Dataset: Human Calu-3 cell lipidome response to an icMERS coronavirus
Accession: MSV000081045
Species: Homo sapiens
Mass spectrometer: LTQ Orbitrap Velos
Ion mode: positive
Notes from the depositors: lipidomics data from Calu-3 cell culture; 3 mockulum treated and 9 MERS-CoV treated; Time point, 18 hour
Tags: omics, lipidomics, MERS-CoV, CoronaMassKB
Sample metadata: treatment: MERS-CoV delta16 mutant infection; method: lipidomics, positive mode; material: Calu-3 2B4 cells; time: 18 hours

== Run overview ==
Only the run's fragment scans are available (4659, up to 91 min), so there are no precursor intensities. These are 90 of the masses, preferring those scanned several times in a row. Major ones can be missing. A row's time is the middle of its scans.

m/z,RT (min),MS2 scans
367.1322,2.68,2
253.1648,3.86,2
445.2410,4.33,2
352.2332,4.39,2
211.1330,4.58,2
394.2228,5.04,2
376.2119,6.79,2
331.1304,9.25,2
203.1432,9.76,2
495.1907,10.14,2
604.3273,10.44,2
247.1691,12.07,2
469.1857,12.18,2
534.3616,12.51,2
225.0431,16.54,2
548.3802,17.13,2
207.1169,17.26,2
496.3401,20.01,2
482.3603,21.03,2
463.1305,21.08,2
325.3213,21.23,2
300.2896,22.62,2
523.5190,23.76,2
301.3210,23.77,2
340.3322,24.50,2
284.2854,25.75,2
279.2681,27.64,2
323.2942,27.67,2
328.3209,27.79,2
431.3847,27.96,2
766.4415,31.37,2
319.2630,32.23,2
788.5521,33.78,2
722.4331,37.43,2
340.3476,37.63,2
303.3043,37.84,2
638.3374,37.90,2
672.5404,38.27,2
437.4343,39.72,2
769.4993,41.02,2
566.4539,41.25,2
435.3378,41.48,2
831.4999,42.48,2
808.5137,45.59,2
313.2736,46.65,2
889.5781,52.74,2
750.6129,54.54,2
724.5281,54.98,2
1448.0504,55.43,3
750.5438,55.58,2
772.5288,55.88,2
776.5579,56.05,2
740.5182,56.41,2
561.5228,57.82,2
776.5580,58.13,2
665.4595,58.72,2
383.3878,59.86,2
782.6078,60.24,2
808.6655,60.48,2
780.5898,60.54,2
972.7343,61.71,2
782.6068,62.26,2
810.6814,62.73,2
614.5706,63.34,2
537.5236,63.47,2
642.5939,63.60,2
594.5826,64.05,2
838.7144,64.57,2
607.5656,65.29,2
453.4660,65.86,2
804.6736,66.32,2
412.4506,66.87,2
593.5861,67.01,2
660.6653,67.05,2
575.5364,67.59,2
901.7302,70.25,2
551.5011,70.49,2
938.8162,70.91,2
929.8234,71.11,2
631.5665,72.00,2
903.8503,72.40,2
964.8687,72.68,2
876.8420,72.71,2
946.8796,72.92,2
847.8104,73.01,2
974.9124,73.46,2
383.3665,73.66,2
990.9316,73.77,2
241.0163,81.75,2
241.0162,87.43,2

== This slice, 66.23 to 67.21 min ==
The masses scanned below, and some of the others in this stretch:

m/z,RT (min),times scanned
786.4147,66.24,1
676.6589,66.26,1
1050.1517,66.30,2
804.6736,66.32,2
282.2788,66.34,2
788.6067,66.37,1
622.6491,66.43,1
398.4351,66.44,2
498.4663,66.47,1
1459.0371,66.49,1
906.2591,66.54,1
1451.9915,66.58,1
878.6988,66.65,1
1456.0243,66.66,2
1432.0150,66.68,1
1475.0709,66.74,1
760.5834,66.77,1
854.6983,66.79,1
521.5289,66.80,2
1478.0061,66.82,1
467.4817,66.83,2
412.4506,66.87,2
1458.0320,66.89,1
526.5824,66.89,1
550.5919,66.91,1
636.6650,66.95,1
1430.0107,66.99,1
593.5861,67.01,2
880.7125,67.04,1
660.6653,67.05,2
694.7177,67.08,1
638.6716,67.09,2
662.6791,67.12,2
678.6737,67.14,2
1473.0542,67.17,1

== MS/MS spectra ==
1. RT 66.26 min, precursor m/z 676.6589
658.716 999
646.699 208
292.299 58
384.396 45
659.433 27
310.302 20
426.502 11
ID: Reads as inorganic or metal-containing ion. Estimated probability 0.80.

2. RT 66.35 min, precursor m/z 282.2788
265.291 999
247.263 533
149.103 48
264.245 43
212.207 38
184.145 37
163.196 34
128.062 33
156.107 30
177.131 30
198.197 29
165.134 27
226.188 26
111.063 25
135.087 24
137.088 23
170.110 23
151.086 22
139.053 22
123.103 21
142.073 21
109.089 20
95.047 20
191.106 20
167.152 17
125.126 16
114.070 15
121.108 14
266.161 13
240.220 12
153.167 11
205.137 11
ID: Best ion formula, uncertain: C18H36NO+. Much of the strong signal is not assigned to this ion.

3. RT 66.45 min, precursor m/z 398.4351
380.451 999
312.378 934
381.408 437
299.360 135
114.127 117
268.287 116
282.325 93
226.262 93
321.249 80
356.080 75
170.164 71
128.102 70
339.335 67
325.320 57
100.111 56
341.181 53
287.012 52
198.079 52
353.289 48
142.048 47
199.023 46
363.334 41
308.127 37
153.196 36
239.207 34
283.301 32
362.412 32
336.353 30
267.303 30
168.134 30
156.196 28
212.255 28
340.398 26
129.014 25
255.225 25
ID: Best ion formula, uncertain: C26H56NO+.

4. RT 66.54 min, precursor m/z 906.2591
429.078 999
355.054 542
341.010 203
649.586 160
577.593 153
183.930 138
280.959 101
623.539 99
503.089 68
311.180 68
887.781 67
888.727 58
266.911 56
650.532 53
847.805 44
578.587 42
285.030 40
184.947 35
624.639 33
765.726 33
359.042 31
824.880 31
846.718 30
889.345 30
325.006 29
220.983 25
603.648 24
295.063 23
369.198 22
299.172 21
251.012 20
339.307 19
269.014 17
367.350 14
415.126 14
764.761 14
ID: Reads as siloxane background ion. This scan alone may not settle the call. Estimated probability 0.93.

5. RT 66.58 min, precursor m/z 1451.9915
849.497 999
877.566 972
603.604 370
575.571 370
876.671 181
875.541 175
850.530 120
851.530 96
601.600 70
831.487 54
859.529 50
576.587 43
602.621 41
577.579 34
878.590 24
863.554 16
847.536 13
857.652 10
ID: Best ion formula, uncertain: C79H146NaO17P2+. This scan alone may not settle the call. Much of the strong signal is not assigned to this ion.

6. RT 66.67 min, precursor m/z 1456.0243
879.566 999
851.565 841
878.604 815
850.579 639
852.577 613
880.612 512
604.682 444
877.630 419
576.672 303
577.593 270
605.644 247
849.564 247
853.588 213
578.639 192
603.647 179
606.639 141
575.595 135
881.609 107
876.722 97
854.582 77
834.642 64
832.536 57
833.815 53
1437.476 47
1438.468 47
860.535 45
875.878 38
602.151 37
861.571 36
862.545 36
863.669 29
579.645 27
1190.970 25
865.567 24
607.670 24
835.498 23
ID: Best ion formula, uncertain: C81H149O17P2+. Another ion of the same compound would help confirm this. Much of the strong signal is not assigned to this ion.

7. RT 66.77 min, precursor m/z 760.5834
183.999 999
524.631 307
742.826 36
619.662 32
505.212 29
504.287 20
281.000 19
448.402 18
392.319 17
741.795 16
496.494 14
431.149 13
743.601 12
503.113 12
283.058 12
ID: Best ion formula, uncertain: C42H83NO8P+. This scan alone may not settle the call.

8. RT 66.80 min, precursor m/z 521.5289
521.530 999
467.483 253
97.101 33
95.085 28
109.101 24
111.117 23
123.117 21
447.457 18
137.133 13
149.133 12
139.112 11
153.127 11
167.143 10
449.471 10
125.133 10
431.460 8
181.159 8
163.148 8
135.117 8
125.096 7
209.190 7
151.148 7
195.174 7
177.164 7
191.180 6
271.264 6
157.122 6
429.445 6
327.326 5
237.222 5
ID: Reads as inorganic or metal-containing ion. This scan alone may not settle the call. Estimated probability 0.78.

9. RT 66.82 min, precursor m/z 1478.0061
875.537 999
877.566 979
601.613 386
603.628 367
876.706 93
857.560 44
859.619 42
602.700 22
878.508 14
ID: Best ion formula, uncertain: C81H148NaO17P2+. This scan alone may not settle the call. Much of the strong signal is not assigned to this ion.

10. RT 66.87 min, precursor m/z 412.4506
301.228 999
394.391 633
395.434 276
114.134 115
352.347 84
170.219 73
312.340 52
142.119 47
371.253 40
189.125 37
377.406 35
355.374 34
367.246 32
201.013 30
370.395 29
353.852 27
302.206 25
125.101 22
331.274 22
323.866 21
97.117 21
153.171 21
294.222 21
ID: Best ion formula, uncertain: C27H58NO+. This scan alone may not settle the call. Much of the strong signal is not assigned to this ion.

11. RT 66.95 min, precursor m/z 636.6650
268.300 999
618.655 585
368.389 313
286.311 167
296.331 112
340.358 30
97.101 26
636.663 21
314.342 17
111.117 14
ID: Tentatively N-[(2S,3R)-3-hydroxyoctadecan-2-yl]tetracosanamide, CCCCCCCCCCCCCCCCCCCCCCCC(=O)NC(C)C(O)CCCCCCCCCCCCCCC or a related isomer (C42H85NO2, [M+H]+). Estimated probability 0.53.
Peak assignments:
636.663: C42H86NO2+ precursor
618.655: C42H84NO+ (H2O lost)
368.389: C24H50NO+
296.331: C20H42N+
286.311: C18H40NO+
268.300: C18H38N+

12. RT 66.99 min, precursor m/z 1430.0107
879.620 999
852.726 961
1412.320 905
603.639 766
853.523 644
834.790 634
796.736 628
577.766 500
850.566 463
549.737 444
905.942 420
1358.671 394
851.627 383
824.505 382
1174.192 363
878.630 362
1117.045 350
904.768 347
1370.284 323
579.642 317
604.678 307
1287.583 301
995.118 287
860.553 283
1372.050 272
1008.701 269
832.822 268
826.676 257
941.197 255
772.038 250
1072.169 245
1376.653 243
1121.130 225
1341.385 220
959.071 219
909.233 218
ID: Best ion formula, uncertain: C79H147O17P2+. Another ion of the same compound would help confirm this. Much of the strong signal is not assigned to this ion.

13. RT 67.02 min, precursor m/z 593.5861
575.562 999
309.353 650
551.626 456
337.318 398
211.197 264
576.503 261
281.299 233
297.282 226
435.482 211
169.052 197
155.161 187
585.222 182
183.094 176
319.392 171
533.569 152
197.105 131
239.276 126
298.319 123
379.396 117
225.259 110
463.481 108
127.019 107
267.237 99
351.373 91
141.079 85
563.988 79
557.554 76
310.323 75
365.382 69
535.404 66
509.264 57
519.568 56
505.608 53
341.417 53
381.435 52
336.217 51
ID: Best ion formula, uncertain: C39H77O3+. This scan alone may not settle the call.

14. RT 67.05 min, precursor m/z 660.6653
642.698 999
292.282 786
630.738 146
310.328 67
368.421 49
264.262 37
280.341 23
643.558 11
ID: Best ion formula, uncertain: C44H86NO2+. This scan alone may not settle the call. Much of the strong signal is not assigned to this ion.

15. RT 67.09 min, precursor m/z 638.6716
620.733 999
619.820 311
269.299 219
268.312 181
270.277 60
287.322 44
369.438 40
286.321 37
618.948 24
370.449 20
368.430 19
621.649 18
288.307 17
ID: Best ion formula, uncertain: C42H86NO2+. The selected precursor is its M+2 isotope peak.

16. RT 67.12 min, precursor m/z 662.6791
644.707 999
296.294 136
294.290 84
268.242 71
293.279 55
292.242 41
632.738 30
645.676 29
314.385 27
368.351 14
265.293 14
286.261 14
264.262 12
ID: The ion is C44H88NO2+. This scan alone may not settle the call. Much of the strong signal is not assigned to this ion.

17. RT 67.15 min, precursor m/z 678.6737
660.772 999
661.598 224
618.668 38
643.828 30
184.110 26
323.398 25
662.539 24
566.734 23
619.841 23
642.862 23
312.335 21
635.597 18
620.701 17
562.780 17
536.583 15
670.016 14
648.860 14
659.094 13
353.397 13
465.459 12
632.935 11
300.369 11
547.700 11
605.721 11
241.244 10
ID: Reads as inorganic or metal-containing ion. Estimated probability 0.65.

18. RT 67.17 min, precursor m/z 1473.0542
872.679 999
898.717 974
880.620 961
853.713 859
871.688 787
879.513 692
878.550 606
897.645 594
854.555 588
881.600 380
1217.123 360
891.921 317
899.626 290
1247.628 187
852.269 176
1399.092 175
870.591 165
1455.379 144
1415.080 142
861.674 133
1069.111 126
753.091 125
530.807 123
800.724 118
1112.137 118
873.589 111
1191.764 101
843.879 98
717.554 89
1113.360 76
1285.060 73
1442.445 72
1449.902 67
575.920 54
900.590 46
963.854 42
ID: Best ion formula, uncertain: C81H152NO17P2+. This scan alone may not settle the call. Much of the strong signal is not assigned to this ion.

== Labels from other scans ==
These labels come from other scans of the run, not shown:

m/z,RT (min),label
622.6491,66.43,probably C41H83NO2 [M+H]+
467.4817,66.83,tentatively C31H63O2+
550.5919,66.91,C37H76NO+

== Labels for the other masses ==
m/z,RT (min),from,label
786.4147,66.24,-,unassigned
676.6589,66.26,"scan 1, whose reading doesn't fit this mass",unassigned
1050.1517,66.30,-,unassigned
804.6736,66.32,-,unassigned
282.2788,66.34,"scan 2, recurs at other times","tentatively C18H36NO+ (the spectrum may be mixed) (perhaps background, or a peak's tail)"
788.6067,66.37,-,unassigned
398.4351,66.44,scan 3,tentatively C26H56NO+
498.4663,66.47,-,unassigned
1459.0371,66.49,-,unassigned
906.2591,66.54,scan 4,probably a siloxane background ion
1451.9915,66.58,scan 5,tentatively C79H146NaO17P2+ (the spectrum may be mixed)
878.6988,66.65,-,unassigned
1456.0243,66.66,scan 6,tentatively C81H149O17P2+ (the spectrum may be mixed)
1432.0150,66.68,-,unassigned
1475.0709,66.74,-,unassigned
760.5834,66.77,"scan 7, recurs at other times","tentatively C42H83NO8P+ (perhaps background, or a peak's tail)"
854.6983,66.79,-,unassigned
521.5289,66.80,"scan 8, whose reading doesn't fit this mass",unassigned
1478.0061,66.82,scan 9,tentatively C81H148NaO17P2+ (the spectrum may be mixed)
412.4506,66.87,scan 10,tentatively C27H58NO+ (the spectrum may be mixed)
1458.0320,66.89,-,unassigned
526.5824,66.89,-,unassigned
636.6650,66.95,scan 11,"tentatively N-[(2S,3R)-3-hydroxyoctadecan-2-yl]tetracosanamide or an isomer, C42H85NO2 [M+H]+"
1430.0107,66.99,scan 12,tentatively C79H147O17P2+ (the spectrum may be mixed)
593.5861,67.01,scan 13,tentatively C39H77O3+
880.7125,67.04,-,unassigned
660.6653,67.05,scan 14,tentatively C44H86NO2+ (the spectrum may be mixed)
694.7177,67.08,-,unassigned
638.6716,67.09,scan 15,perhaps an isotope peak of C42H86NO2+
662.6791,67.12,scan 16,probably C44H88NO2+ (the spectrum may be mixed)
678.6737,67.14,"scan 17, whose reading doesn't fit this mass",unassigned
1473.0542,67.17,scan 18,tentatively C81H152NO17P2+ (the spectrum may be mixed)